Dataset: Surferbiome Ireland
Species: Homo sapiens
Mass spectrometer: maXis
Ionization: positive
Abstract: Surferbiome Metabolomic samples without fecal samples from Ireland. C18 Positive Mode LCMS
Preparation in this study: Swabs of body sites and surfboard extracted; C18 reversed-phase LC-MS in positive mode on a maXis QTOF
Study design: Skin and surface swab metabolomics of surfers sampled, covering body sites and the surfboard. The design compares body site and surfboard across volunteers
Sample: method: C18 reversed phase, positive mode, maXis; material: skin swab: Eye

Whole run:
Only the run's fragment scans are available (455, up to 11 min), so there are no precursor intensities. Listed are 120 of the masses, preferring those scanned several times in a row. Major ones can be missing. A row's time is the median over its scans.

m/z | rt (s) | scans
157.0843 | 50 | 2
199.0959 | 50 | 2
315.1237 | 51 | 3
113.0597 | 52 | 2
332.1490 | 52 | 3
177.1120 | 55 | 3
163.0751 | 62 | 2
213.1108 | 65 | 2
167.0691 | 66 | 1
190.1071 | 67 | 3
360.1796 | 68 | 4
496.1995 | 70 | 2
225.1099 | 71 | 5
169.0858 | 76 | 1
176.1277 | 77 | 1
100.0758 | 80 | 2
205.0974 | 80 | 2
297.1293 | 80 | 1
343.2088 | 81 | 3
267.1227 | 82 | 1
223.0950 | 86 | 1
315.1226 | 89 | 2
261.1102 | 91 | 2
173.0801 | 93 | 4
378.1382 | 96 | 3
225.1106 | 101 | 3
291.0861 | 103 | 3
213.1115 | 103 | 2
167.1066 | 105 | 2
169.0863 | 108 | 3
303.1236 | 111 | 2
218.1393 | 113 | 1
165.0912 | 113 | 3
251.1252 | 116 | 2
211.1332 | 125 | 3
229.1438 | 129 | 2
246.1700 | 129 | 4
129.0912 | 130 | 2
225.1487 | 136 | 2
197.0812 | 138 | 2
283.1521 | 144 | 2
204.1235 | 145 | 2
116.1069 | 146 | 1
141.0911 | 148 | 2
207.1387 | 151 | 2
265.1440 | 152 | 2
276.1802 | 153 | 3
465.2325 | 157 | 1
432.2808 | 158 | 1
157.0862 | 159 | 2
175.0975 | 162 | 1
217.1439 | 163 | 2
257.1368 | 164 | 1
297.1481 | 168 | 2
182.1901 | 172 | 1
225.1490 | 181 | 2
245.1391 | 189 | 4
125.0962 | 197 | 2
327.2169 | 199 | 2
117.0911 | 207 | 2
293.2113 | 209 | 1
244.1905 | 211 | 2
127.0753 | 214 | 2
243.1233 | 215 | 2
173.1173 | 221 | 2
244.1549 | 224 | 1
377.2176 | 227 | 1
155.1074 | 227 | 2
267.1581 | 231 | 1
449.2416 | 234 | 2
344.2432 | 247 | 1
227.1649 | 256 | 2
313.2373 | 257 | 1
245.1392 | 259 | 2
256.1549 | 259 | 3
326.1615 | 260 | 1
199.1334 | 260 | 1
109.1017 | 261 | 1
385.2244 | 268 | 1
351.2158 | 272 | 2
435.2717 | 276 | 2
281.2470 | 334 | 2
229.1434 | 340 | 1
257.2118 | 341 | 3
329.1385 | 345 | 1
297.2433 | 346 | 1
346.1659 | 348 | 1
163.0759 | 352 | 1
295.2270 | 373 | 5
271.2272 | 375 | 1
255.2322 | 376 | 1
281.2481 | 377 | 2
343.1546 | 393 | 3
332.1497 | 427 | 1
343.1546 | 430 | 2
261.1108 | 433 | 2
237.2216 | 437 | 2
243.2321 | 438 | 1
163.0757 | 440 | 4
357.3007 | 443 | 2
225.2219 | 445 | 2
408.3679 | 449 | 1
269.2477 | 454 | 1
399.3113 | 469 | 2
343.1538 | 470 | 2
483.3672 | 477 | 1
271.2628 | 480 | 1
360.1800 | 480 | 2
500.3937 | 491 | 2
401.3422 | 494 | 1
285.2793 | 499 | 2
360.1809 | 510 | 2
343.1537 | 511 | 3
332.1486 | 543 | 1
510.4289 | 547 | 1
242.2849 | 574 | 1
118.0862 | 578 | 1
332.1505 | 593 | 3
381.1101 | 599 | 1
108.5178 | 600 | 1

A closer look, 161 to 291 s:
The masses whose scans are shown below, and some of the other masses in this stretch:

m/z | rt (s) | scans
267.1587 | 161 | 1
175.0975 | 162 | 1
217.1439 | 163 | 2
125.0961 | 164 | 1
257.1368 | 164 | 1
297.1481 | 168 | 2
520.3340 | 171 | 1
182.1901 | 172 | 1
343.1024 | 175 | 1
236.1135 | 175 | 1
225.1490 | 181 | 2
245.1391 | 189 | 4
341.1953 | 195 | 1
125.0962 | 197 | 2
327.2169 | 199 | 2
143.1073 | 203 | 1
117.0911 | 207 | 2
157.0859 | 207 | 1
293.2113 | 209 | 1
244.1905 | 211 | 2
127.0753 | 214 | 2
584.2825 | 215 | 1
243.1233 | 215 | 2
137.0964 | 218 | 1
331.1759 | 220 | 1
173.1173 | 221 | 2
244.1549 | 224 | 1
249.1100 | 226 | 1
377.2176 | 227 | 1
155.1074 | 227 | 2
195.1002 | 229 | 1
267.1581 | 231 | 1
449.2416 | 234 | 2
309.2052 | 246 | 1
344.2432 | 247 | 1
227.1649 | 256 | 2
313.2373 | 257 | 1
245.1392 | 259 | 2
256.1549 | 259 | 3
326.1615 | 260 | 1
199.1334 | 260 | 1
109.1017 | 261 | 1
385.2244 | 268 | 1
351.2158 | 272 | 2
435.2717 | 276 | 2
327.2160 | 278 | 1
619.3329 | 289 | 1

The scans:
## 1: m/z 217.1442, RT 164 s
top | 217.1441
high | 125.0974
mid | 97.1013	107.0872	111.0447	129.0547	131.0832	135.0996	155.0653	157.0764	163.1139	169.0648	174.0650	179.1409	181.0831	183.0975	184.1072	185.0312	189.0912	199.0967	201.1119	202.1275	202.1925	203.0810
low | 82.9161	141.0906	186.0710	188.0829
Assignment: Ion formula probably C11H21O4+.

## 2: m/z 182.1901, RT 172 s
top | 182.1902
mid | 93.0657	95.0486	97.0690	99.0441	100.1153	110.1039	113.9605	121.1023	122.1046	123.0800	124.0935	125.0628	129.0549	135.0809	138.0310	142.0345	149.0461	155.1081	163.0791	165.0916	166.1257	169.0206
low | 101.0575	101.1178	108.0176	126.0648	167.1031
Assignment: Ion formula probably C12H24N+. This scan alone may not settle the call.

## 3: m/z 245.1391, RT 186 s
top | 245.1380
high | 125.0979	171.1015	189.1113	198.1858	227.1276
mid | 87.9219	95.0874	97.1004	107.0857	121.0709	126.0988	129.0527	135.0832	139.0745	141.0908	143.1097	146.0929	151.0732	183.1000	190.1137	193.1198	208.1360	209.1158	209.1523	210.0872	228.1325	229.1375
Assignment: Ion formula probably C12H21O5+.

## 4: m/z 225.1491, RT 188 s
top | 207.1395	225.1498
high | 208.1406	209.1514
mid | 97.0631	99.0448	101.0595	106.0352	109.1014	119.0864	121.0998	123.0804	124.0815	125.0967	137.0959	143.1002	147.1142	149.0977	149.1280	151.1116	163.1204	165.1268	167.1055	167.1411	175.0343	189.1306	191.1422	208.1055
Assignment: Composition C13H21O3+; not identified further. This scan alone may not settle the call.

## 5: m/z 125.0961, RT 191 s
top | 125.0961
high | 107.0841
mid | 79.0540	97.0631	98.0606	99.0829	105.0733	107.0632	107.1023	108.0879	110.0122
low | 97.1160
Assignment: Composition C8H13O+; not identified further.

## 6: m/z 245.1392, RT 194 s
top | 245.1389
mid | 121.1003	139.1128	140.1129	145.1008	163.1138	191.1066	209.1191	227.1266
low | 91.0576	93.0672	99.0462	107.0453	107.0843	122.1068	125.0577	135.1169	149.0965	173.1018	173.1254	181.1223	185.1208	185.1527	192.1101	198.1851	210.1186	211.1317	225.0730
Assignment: Composition C12H21O5+; not identified further.

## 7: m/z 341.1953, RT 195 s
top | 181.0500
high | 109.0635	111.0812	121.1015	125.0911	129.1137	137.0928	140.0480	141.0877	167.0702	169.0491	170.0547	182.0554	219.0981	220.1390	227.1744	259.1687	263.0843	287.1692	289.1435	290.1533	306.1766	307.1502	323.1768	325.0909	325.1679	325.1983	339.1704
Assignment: By mass alone: 121.1015 C9H13+, 111.0812 C7H11O+.

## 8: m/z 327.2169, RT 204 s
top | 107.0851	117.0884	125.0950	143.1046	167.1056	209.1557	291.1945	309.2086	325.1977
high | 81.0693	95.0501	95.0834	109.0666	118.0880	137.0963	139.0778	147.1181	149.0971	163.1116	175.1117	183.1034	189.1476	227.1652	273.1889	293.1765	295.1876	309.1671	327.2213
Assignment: Composition C18H31O5+; not identified further. This scan alone may not settle the call.

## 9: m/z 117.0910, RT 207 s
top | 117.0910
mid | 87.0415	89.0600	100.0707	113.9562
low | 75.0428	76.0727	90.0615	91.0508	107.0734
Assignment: Likely formula C6H12O2 ([M+H]+, ion C6H13O2+).

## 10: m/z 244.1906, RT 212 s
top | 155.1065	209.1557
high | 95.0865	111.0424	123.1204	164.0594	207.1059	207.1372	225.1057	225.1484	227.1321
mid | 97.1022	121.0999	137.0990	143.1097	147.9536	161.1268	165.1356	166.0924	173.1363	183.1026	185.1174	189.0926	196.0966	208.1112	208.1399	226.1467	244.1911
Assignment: Ion formula probably C13H26NO3+. Much of the strong signal is not assigned to this ion.

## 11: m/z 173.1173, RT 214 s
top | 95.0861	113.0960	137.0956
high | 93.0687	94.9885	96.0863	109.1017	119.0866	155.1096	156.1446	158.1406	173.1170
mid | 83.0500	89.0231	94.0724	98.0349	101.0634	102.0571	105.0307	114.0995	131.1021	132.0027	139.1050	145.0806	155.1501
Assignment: Likely formula C9H16O3 ([M+H]+, ion C9H17O3+). This scan alone may not settle the call. Estimated probability 0.74.
Assigned peaks:
- 173.1170 = C9H17O3+ (precursor)
- 137.0956 = C9H13O+ (loss of 2 H2O)
- 119.0866 = C9H11+ (loss of 3 H2O)
- 113.0960 = C7H13O+ (loss of C2H4O2)
- 109.1017 = C8H13+ (loss of CH2O2 + H2O)
- 95.0861 = C7H11+ (loss of C2H6O3)
- 89.0231 = C3H5O3+ (loss of C6H12)
- 83.0500 = C5H7O+ (loss of C4H10O2)

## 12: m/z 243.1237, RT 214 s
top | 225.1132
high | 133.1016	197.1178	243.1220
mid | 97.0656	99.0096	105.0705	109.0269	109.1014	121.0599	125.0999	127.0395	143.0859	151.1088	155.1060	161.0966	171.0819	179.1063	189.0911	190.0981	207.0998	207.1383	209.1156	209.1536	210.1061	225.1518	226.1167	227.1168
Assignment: Likely formula C12H18O5 ([M+H]+, ion C12H19O5+). Estimated probability 0.81.
Assigned peaks:
- 243.1220 = C12H19O5+ (precursor)
- 225.1132 = C12H17O4+ (loss of H2O)
- 197.1178 = C11H17O3+ (loss of CH2O2)
- 190.0981 = C12H14O2+•
- 189.0911 = C12H13O2+ (loss of 3 H2O)
- 179.1063 = C11H15O2+ (loss of CH2O2 + H2O)
- 161.0966 = C11H13O+
- 155.1060 = C9H15O2+ (loss of C3H4O3)
- 143.0859 = C11H11+
- 133.1016 = C10H13+
- 127.0395 = C6H7O3+
- 109.1014 = C8H13+
- 105.0705 = C8H9+
- 97.0656 = C6H9O+

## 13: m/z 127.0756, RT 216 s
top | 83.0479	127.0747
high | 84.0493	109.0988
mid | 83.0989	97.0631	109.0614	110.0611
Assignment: Composition C7H11O2+; not identified further. This scan alone may not settle the call.

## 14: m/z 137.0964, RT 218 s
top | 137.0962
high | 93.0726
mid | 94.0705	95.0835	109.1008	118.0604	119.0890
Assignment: Comes out with scan 11, and the two masses fit one molecule, C9H16O3, as [M+H]+ there and [M+H-2H2O]+ here. So this ion is probably C9H13O+.

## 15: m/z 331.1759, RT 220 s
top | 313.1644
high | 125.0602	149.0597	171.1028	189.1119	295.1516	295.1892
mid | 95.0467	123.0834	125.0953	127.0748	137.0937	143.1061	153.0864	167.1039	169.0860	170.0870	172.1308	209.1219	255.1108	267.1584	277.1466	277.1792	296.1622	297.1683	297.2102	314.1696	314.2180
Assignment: Precursor loses H2O to 313.1644. Tentative formulas, best first: C16H27O7+ 0.90. Top candidate: [M+H]+ of C16H26O7. Assuming C16H27O7+: fragment formulas: 313.1644 C16H25O6+, 267.1584 C15H23O4+, 189.1119 C9H17O4+, 169.0860 C9H13O3+, 149.0597 C9H9O2+, 143.1061 C8H15O2+, 127.0748 C7H11O2+, 125.0953 C8H13O+, 125.0602 C7H9O2+.

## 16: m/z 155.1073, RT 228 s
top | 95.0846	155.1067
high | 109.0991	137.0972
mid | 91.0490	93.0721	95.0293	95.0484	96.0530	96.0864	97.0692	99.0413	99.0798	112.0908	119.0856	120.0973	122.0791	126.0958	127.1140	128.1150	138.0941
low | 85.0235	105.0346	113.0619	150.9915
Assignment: Composition C9H15O2+; not identified further. This scan alone may not settle the call.

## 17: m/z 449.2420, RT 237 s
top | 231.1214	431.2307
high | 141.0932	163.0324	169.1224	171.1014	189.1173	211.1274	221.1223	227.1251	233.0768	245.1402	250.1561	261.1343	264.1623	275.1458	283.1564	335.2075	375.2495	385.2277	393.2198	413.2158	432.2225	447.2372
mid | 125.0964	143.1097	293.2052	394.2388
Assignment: Precursor loses H2O to 431.2307. By mass alone: 125.0964 C8H13O+.

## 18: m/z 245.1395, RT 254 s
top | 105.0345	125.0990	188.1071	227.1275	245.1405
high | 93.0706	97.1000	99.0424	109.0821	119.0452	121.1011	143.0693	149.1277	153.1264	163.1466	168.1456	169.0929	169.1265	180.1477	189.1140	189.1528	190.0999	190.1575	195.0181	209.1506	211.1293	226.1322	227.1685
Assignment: Precursor loses H2O to 227.1275. By mass alone: 121.1011 C9H13+, 93.0706 C7H9+.

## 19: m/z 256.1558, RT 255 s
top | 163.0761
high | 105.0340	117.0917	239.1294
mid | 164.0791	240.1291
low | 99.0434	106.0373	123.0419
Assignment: Ion formula probably C13H22NO4+. This scan alone may not settle the call. Estimated probability 0.90.
Assigned peaks:
- 163.0761 = C10H11O2+
- 117.0917 = C6H13O2+
- 105.0340 = C7H5O+

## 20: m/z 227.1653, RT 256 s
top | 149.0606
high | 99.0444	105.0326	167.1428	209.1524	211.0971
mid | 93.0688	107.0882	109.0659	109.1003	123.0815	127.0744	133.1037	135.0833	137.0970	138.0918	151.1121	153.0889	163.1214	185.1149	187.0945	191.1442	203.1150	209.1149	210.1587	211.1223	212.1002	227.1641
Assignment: Likely formula C13H22O3 ([M+H]+, ion C13H23O3+).

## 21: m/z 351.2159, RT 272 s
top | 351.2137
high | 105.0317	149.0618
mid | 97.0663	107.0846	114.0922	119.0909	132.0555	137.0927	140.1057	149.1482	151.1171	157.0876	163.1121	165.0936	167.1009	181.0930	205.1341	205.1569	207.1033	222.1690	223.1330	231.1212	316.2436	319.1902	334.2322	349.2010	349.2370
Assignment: Ion formula probably C18H32NaO5+. This ion alone may not settle the call.

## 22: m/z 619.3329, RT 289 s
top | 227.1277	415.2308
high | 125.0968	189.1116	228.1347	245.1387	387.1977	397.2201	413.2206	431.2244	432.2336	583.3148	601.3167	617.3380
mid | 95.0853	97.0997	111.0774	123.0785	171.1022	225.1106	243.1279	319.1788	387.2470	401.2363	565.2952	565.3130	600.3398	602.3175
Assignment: By mass alone: 171.1022 C9H15O3+, 125.0968 C8H13O+, 95.0853 C7H11+.

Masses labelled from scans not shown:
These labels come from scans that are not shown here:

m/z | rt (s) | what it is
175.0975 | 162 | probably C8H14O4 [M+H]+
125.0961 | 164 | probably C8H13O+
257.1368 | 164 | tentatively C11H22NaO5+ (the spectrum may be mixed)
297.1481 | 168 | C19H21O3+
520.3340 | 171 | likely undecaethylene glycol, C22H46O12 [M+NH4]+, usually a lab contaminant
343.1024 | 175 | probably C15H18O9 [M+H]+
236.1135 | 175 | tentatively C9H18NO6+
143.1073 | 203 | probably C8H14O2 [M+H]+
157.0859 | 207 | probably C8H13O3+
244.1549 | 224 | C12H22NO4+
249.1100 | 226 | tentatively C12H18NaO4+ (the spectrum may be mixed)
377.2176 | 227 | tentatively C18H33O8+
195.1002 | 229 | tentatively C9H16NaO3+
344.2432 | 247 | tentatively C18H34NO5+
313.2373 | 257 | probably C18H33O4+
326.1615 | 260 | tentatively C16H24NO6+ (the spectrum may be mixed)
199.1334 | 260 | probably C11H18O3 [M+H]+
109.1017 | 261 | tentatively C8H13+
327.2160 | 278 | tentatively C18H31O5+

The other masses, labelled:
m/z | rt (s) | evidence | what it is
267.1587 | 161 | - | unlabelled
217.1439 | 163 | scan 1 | tentatively C11H21O4+
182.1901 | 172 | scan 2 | tentatively C12H24N+
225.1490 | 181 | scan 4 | probably C13H21O3+
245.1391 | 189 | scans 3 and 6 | tentatively C12H21O5+
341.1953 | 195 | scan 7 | unlabelled
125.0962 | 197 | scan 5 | probably C8H13O+
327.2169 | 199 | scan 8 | probably C18H31O5+
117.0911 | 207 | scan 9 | probably C6H12O2 [M+H]+
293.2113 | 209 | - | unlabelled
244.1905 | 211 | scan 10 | tentatively C13H26NO3+ (the spectrum may be mixed)
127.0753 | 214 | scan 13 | probably C7H11O2+
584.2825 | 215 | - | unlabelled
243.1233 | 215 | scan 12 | probably C12H18O5 [M+H]+
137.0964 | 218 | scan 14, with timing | probably [M+H-2H2O]+ of the molecule that gives 173.1173 (C9H16O3)
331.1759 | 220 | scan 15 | unlabelled
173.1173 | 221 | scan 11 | probably C9H16O3 [M+H]+
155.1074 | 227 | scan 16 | probably C9H15O2+
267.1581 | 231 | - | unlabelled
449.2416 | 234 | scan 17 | unlabelled
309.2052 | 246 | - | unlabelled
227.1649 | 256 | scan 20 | probably C13H22O3 [M+H]+
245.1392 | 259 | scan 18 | unlabelled
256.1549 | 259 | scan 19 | tentatively C13H22NO4+
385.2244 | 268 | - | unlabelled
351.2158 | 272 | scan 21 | tentatively C18H32NaO5+
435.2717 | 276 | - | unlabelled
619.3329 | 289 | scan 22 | unlabelled

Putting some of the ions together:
- At 221 s, 2 masses probably come from one molecule, C9H16O3: 173.1173 [M+H]+ and 137.0964 [M+H-2H2O]+.